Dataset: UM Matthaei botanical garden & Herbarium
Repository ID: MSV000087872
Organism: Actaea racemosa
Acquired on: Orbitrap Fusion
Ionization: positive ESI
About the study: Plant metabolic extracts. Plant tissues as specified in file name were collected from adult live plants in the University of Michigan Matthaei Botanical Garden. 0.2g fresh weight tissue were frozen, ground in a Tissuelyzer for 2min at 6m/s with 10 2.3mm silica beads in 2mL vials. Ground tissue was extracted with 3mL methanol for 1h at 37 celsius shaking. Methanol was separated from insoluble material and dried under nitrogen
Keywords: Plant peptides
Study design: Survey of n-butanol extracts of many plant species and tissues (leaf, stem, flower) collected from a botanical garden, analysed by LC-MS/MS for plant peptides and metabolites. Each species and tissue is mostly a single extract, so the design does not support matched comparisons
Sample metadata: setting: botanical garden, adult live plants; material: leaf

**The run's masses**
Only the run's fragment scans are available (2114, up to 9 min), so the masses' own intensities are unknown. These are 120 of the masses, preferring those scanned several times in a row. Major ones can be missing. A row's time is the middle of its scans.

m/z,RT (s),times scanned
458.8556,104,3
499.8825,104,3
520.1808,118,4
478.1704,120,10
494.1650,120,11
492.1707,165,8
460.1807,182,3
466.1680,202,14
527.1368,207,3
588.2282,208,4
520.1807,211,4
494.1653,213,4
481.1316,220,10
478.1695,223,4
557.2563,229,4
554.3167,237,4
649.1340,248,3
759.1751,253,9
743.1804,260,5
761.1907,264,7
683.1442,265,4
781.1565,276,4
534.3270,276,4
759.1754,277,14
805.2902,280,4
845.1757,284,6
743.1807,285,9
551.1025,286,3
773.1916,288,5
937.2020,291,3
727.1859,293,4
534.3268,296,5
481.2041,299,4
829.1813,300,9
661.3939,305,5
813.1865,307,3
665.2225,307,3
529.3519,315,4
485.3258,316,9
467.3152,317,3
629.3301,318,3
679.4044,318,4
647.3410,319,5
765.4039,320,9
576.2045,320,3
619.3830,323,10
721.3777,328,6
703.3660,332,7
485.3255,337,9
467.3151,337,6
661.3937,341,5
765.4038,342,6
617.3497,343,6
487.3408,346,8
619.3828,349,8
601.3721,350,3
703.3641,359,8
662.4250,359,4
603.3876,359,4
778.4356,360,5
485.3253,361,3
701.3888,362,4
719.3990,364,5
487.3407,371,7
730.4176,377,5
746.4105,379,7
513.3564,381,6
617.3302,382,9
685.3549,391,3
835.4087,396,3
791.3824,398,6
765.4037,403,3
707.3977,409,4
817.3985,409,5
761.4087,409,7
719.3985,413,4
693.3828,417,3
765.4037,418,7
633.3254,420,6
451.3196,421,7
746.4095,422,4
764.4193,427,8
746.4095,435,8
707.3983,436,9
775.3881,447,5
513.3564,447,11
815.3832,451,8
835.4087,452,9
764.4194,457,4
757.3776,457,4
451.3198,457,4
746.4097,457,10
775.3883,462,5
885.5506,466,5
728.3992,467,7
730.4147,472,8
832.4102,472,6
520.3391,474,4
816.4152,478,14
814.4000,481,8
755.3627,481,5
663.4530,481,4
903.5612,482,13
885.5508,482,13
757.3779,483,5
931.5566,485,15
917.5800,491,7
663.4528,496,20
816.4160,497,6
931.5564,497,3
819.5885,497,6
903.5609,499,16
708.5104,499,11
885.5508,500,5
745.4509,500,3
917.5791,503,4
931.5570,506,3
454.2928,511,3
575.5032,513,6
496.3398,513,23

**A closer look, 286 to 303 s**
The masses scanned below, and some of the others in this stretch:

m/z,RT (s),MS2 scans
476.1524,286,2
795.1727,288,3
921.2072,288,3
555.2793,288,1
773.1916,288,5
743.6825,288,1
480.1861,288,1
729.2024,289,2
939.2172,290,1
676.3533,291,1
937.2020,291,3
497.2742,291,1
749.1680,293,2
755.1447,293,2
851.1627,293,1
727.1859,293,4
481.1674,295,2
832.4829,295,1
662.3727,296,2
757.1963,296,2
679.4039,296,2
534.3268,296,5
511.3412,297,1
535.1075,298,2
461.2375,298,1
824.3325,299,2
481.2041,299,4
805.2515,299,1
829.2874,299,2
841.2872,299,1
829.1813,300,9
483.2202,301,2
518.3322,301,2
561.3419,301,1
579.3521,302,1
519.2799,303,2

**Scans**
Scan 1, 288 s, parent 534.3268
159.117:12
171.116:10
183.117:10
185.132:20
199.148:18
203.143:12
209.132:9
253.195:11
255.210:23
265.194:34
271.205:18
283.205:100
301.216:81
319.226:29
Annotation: Likely formula C26H44O10 ([M+NH4]+, ion C26H48NO10+).
Fragment ions:
  159.117 C12H15+
  171.116 C13H15+
  183.117 C14H15+
  185.132 C14H17+
  199.148 C15H19+
  203.143 C14H19O+
  209.132 C16H17+
  253.195 C19H25+
  255.210 C19H27+
  265.194 C20H25+
  271.205 C19H27O+
  283.205 C20H27O+

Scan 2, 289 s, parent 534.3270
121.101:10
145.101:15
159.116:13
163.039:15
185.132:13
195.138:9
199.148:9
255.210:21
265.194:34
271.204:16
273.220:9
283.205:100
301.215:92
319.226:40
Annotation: Level 3: related to the [M+NH4]+ ion of Atractyloside A, CC(C)(OC1OC(CO)C(O)C(O)C1O)C1CCC(O)(CO)C2CC(=O)C(C)(O)C2C1, with +C5H8 (+68.0626 Da). Ion C26H48NO10+, neutral C26H44O10. The scaffold is a hypothesis.
Fragment ions:
  145.101 C11H13+
  159.116 C12H15+
  185.132 C14H17+
  199.148 C15H19+
  255.210 C19H27+
  265.194 C20H25+
  273.220 C19H29O+
  283.205 C20H27O+

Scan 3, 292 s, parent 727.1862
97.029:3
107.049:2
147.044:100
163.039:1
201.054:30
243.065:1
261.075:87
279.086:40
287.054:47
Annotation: Ion formula C35H35O17+; adduct and structure open.
Fragment ions:
  147.044 C9H7O2+
  201.054 C12H9O3+
  261.075 C14H13O5+
  279.086 C14H15O6+
  287.054 C15H11O6+

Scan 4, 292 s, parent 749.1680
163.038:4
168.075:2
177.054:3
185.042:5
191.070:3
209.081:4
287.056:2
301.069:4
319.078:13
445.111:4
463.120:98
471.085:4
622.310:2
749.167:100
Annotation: Likely formula C35H34O17 ([M+Na]+, ion C35H34NaO17+).
Fragment ions:
  185.042 C6H10NaO5+
  301.069 C14H14NaO6+
  319.078 C14H16NaO7+
  749.167 C35H34NaO17+ precursor

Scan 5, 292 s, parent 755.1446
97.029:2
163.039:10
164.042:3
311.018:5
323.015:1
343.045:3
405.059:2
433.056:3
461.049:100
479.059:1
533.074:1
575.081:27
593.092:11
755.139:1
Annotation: Best formula C35H30O19 as [M+H]+; not identified further.
Fragment ions:
  163.039 C9H7O3+
  461.049 C24H13O10+
  575.081 C29H19O13+
  593.092 C29H21O14+
  755.139 C35H31O19+ precursor

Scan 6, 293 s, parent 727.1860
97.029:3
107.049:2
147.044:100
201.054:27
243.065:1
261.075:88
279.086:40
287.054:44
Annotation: Appears at about the same time as scan 4, and the two masses fit one molecule, C35H34O17, as [M+Na]+ there and [M+H]+ here. That would make the ion C35H35O17+.
Fragment ions:
  147.044 C9H7O2+
  201.054 C12H9O3+
  261.075 C14H13O5+
  279.086 C14H15O6+
  287.054 C15H11O6+

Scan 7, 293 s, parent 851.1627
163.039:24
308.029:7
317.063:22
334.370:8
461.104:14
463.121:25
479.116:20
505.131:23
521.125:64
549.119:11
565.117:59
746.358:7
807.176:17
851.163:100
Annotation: Likely formula C38H36O21 ([M+Na]+, ion C38H36NaO21+). This ion alone may not settle the call.
Fragment ions:
  163.039 C9H7O3+
  308.029 C15H9NaO6+•
  317.063 C14H14NaO7+
  463.121 C20H24NaO11+
  479.116 C20H24NaO12+
  807.176 C37H36NaO19+ loss of CO2
  851.163 C38H36NaO21+ precursor

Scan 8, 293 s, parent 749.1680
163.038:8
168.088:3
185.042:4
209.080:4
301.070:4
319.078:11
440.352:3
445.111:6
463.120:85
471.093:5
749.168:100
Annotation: Likely formula C35H34O17 ([M+Na]+, ion C35H34NaO17+).
Fragment ions:
  163.038 C9H7O3+
  185.042 C6H10NaO5+
  209.080 C9H14NaO4+
  319.078 C14H16NaO7+
  749.168 C35H34NaO17+ precursor

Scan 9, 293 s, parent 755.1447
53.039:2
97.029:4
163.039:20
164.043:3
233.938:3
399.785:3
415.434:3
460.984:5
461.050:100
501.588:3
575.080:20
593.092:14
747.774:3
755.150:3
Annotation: Precursor loses C6H10O5 to 593.092, C6H12O6 to 575.080.

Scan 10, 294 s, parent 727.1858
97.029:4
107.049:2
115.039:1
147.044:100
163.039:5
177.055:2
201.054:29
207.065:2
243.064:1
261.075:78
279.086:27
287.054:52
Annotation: Appears at about the same time as scan 4, and the two masses fit one molecule, C35H34O17, as [M+Na]+ there and [M+H]+ here. So this ion is probably C35H35O17+.
Fragment ions:
  147.044 C9H7O2+
  177.055 C10H9O3+
  201.054 C12H9O3+
  243.064 C14H11O4+
  261.075 C14H13O5+
  279.086 C14H15O6+
  287.054 C15H11O6+

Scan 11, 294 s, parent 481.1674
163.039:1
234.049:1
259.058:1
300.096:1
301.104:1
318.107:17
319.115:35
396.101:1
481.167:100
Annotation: Likely formula C21H30O11 ([M+Na]+, ion C21H30NaO11+).
Fragment ions:
  318.107 C15H19NaO6+•
  319.115 C15H20NaO6+
  481.167 C21H30NaO11+ precursor

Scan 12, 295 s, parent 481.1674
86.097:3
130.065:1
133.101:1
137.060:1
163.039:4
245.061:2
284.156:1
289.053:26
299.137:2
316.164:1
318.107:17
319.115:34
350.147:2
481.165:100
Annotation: Precursor loses C6H10O5 to 319.115. Fragments with one fitting formula: 86.097 C5H12N+. Ranked ion formulas (unconfirmed): C18H29N2O13+ 0.32.

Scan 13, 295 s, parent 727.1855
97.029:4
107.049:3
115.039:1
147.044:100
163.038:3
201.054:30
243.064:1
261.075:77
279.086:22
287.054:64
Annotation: Comes out with scan 4, and the two masses fit one molecule, C35H34O17, as [M+Na]+ there and [M+H]+ here. So this ion is probably C35H35O17+.
Fragment ions:
  147.044 C9H7O2+
  201.054 C12H9O3+
  261.075 C14H13O5+
  279.086 C14H15O6+
  287.054 C15H11O6+

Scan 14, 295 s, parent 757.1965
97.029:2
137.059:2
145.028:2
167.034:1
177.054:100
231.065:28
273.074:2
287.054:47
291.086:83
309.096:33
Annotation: Ion formula C36H37O18+; adduct and structure open. Class: Flavonoids.
Fragment ions:
  177.054 C10H9O3+
  231.065 C13H11O4+
  287.054 C15H11O6+
  291.086 C15H15O6+
  309.096 C15H17O7+

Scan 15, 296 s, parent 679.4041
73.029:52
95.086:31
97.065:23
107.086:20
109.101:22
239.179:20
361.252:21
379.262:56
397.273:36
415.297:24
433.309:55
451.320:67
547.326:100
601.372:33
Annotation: Likely formula C37H58O11 ([M+H]+, ion C37H59O11+).
Fragment ions:
  73.029 C3H5O2+
  95.086 C7H11+
  97.065 C6H9O+
  107.086 C8H11+
  109.101 C8H13+
  239.179 C18H23+
  361.252 C26H33O+
  379.262 C26H35O2+
  397.273 C26H37O3+
  451.320 C30H43O3+
  547.326 C31H47O8+
  601.372 C35H53O8+ loss of C2H6O3

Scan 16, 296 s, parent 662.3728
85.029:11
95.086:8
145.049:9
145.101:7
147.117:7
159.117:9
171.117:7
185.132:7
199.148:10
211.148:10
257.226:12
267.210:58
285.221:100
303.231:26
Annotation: Likely formula C32H52O13 ([M+NH4]+, ion C32H56NO13+).
Fragment ions:
  85.029 C4H5O2+
  95.086 C7H11+
  145.049 C6H9O4+
  145.101 C11H13+
  147.117 C11H15+
  159.117 C12H15+
  171.117 C13H15+
  185.132 C14H17+
  199.148 C15H19+
  211.148 C16H19+
  257.226 C19H29+
  267.210 C20H27+
  285.221 C20H29O+
  303.231 C20H31O2+

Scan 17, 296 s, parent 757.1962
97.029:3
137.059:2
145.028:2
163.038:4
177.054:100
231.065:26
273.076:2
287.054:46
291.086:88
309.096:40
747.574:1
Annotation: Ion formula C36H37O18+; adduct and structure open.
Fragment ions:
  177.054 C10H9O3+
  231.065 C13H11O4+
  287.054 C15H11O6+
  291.086 C15H15O6+
  309.096 C15H17O7+

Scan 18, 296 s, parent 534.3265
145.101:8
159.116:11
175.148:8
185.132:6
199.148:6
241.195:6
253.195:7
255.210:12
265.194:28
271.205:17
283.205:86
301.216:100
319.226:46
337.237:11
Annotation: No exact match. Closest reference: Atractyloside A, CC(C)(OC1OC(CO)C(O)C(O)C1O)C1CCC(O)(CO)C2CC(=O)C(C)(O)C2C1 ([M+NH4]+ 466.2647), shifted by +68.0626 (+C5H8). So [M+NH4]+ of C26H44O10. The scaffold is a hypothesis.
Fragment ions:
  145.101 C11H13+
  159.116 C12H15+
  175.148 C13H19+
  185.132 C14H17+
  199.148 C15H19+
  241.195 C18H25+
  255.210 C19H27+
  265.194 C20H25+
  271.205 C19H27O+
  283.205 C20H27O+
  337.237 C20H33O4+

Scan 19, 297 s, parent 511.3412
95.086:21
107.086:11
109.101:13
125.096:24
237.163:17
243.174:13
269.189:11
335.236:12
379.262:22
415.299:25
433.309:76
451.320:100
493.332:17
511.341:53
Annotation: Ion formula C32H47O5+; adduct and structure open.
Fragment ions:
  95.086 C7H11+
  107.086 C8H11+
  109.101 C8H13+
  125.096 C8H13O+
  237.163 C18H21+
  243.174 C17H23O+
  269.189 C19H25O+
  335.236 C24H31O+
  379.262 C26H35O2+
  415.299 C30H39O+
  433.309 C30H41O2+ loss of C2H6O3
  451.320 C30H43O3+ loss of C2H4O2
  493.332 C32H45O4+ loss of H2O
  511.341 C32H47O5+ precursor

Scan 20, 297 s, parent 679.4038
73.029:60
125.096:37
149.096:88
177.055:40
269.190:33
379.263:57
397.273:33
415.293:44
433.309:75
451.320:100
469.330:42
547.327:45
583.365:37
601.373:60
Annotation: Likely formula C37H58O11 ([M+H]+, ion C37H59O11+).
Fragment ions:
  73.029 C3H5O2+
  125.096 C8H13O+
  149.096 C10H13O+
  177.055 C10H9O3+
  269.190 C19H25O+
  379.263 C26H35O2+
  397.273 C26H37O3+
  451.320 C30H43O3+
  469.330 C30H45O4+
  547.327 C31H47O8+
  583.365 C35H51O7+
  601.373 C35H53O8+ loss of C2H6O3

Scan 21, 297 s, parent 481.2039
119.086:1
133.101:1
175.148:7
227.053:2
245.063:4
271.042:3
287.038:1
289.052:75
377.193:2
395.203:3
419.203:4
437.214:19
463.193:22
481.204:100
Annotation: Likely formula C22H34O10 ([M+Na]+, ion C22H34NaO10+).
Fragment ions:
  175.148 C13H19+
  245.063 C8H14NaO7+
  289.052 C9H14NaO9+
  419.203 C21H32NaO7+ loss of CH2O3
  437.214 C21H34NaO8+ loss of CO2
  463.193 C22H32NaO9+ loss of H2O
  481.204 C22H34NaO10+ precursor
Candidates for C22H34O10 [M+Na]+, with the chance of each:
  0.10 CC1=CC(O)CC(C)(C)C1C=CC(C)OC1OC(COC(=O)CC(=O)O)C(O)C(O)C1O (in silico)
  0.04 CC1=C(C=CC(C)O)C(C)(C)CC(OC2OC(COC(=O)CC(=O)O)C(O)C(O)C2O)C1 (in silico)
  0.86 other

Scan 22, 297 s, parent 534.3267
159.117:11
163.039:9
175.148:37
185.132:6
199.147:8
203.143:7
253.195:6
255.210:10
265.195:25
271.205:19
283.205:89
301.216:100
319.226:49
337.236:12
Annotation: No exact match. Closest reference: Atractyloside A, CC(C)(OC1OC(CO)C(O)C(O)C1O)C1CCC(O)(CO)C2CC(=O)C(C)(O)C2C1 ([M+NH4]+ 466.2647), shifted by +68.0626 (+C5H8). Likely C26H44O10, observed as [M+NH4]+. Treat the relationship as a lead only.
Fragment ions:
  159.117 C12H15+
  175.148 C13H19+
  185.132 C14H17+
  199.147 C15H19+
  203.143 C14H19O+
  255.210 C19H27+
  265.195 C20H25+
  271.205 C19H27O+
  283.205 C20H27O+
  337.236 C20H33O4+

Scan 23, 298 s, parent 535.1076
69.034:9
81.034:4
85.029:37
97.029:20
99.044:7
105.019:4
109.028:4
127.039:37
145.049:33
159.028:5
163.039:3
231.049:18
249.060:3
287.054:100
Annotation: [M+H]+ of C24H22O14; probably UNII-Y21Y84KXUM, O=C(O)CC(=O)OCC1OC(Oc2c(-c3ccc(O)cc3)oc3cc(O)cc(O)c3c2=O)C(O)C(O)C1O or a near isomer.
Fragment ions:
  69.034 C4H5O+
  85.029 C4H5O2+
  97.029 C5H5O2+
  99.044 C5H7O2+
  109.028 C6H5O2+
  127.039 C6H7O3+
  145.049 C6H9O4+
  159.028 C6H7O5+
  231.049 C9H11O7+
  287.054 C15H11O6+

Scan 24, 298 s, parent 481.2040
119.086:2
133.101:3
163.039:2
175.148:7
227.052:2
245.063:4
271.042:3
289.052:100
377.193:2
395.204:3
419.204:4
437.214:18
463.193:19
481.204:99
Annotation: Likely formula C22H34O10 ([M+Na]+, ion C22H34NaO10+).
Fragment ions:
  175.148 C13H19+
  289.052 C9H14NaO9+
  419.204 C21H32NaO7+ loss of CH2O3
  437.214 C21H34NaO8+ loss of CO2
  463.193 C22H32NaO9+ loss of H2O
  481.204 C22H34NaO10+ precursor
Candidates for C22H34O10 [M+Na]+, with the chance of each:
  0.10 CC1=CC(O)CC(C)(C)C1C=CC(C)OC1OC(COC(=O)CC(=O)O)C(O)C(O)C1O (in silico)
  0.04 CC1=C(C=CC(C)O)C(C)(C)CC(OC2OC(COC(=O)CC(=O)O)C(O)C(O)C2O)C1 (in silico)
  0.86 other

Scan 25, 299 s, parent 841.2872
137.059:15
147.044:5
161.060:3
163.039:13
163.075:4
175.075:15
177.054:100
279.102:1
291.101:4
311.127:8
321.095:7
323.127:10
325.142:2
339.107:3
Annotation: Ion formula C42H49O18+; adduct and structure open.
Fragment ions:
  137.059 C8H9O2+
  147.044 C9H7O2+
  163.039 C9H7O3+
  175.075 C11H11O2+
  177.054 C10H9O3+
  291.101 C19H15O3+
  311.127 C19H19O4+
  323.127 C20H19O4+

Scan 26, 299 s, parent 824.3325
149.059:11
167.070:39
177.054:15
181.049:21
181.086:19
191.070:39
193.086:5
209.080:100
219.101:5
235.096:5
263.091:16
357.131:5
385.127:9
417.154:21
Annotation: Likely formula C39H50O18 ([M+NH4]+, ion C39H54NO18+).
Fragment ions:
  149.059 C9H9O2+
  167.070 C9H11O3+
  177.054 C10H9O3+
  181.049 C9H9O4+
  181.086 C10H13O3+
  191.070 C11H11O3+
  193.086 C11H13O3+
  209.080 C11H13O4+
  219.101 C13H15O3+
  235.096 C13H15O4+
  263.091 C14H15O5+
  385.127 C21H21O7+
  417.154 C22H25O8+
Candidates for C39H50O18 [M+NH4]+, with the chance of each:
  0.09 COc1cc(C2OCC3C(c4cc(OC)c(OC(CO)C(O)c5cc(OC)c(OC6OC(CO)C(O)C(O)C6O)c(OC)c5)c(OC)c4)OCC23)cc(OC)c1O
  0.07 COc1cc(C(O)C(CO)Oc2c(OC)cc(C3OCC4C(c5cc(OC)c(OC6OC(CO)C(O)C(O)C6O)c(OC)c5)OCC34)cc2OC)cc(OC)c1O
  0.84 other

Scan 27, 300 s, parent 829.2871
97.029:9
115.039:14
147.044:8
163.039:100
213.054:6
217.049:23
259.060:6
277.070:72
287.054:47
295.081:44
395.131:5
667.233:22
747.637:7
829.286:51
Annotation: Comes out with scan 26, and the two masses fit one molecule, C39H50O18, as [M+NH4]+ there and [M+Na]+ here. The ion is then C39H50NaO18+.
Fragment ions:
  97.029 C5H5O2+
  115.039 C5H7O3+
  147.044 C9H7O2+
  163.039 C9H7O3+
  213.054 C13H9O3+
  217.049 C12H9O4+
  259.060 C14H11O5+
  277.070 C14H13O6+
  395.131 C17H24NaO9+
  829.286 C39H50NaO18+ precursor
Candidates for C39H50O18 [M+Na]+, with the chance of each:
  0.23 COc1cc(C2OCC3C(c4cc(OC)c(OC(CO)C(O)c5cc(OC)c(OC6OC(CO)C(O)C(O)C6O)c(OC)c5)c(OC)c4)OCC23)cc(OC)c1O
  0.05 COc1cc(C(O)C(CO)Oc2c(OC)cc(C3OCC4C(c5cc(OC)c(OC6OC(CO)C(O)C(O)C6O)c(OC)c5)OCC34)cc2OC)cc(OC)c1O
  0.72 other

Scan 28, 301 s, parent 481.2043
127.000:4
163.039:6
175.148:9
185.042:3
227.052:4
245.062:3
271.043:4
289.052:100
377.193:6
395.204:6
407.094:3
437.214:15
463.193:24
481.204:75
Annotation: Likely formula C22H34O10 ([M+Na]+, ion C22H34NaO10+).
Fragment ions:
  163.039 C9H7O3+
  175.148 C13H19+
  227.052 C8H12NaO6+
  271.043 C9H12NaO8+
  289.052 C9H14NaO9+
  377.193 C19H30NaO6+
  395.204 C19H32NaO7+ loss of C3H2O3
  437.214 C21H34NaO8+ loss of CO2
  463.193 C22H32NaO9+ loss of H2O
  481.204 C22H34NaO10+ precursor
Candidates for C22H34O10 [M+Na]+, with the chance of each:
  0.10 CC1=CC(O)CC(C)(C)C1C=CC(C)OC1OC(COC(=O)CC(=O)O)C(O)C(O)C1O (in silico)
  0.04 CC1=C(C=CC(C)O)C(C)(C)CC(OC2OC(COC(=O)CC(=O)O)C(O)C(O)C2O)C1 (in silico)
  0.86 other

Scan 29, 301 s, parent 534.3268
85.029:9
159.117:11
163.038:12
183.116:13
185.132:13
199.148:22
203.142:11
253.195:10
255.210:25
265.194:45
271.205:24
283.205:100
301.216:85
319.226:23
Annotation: Likely formula C26H44O10 ([M+NH4]+, ion C26H48NO10+).
Fragment ions:
  85.029 C4H5O2+
  159.117 C12H15+
  163.038 C9H7O3+
  183.116 C14H15+
  185.132 C14H17+
  199.148 C15H19+
  203.142 C14H19O+
  253.195 C19H25+
  255.210 C19H27+
  265.194 C20H25+
  271.205 C19H27O+
  283.205 C20H27O+

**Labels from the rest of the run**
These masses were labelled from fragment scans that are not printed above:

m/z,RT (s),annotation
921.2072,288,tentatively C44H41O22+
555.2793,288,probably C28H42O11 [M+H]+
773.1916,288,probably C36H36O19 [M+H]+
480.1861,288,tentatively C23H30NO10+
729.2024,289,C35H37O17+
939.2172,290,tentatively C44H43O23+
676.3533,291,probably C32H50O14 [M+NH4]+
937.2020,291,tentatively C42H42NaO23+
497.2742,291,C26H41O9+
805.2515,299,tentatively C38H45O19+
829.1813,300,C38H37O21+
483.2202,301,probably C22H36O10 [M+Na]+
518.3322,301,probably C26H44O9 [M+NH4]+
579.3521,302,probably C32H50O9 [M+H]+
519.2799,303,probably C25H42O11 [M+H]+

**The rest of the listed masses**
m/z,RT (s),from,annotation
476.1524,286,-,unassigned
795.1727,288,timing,probably [M+Na]+ of the molecule that gives 773.1916 (C36H36O19)
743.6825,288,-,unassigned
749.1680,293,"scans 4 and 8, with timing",probably [M+Na]+ of the molecule that gives 727.1859 (C35H34O17)
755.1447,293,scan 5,probably C35H30O19 [M+H]+
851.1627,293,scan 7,probably C38H36O21 [M+Na]+
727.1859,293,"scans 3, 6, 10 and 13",probably C35H34O17 [M+H]+
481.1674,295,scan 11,probably C21H30O11 [M+Na]+
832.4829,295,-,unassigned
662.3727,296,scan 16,probably C32H52O13 [M+NH4]+
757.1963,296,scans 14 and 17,C36H37O18+
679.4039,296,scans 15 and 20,probably C37H58O11 [M+H]+
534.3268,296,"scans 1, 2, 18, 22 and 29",probably C26H44O10 [M+NH4]+
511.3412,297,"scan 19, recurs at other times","C32H47O5+ (perhaps background, or a peak's tail)"
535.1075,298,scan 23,"likely UNII-Y21Y84KXUM or an isomer, C24H22O14 [M+H]+"
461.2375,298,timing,probably [M+H]+ of the molecule that gives 483.2202 (C22H36O10)
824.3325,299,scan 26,probably C39H50O18 [M+NH4]+
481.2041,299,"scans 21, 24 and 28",probably C22H34O10 [M+Na]+
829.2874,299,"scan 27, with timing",probably [M+Na]+ of the molecule that gives 824.3325 (C39H50O18)
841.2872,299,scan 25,C42H49O18+
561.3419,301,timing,probably [M+H-H2O]+ of the molecule that gives 579.3521 (C32H50O9)

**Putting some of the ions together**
- At 288 s, 2 masses probably come from one molecule, C36H36O19: 773.1916 [M+H]+ and 795.1727 [M+Na]+.
- At 293 s, 2 masses probably come from one molecule, C35H34O17: 727.1859 [M+H]+ and 749.1680 [M+Na]+.
- At 299 s, 2 masses probably come from one molecule, C39H50O18: 824.3325 [M+NH4]+ and 829.2874 [M+Na]+.
- At 301 s, 2 masses probably come from one molecule, C22H36O10: 483.2202 [M+Na]+ and 461.2375 [M+H]+.
- At 302 s, 2 masses probably come from one molecule, C32H50O9: 579.3521 [M+H]+ and 561.3419 [M+H-H2O]+.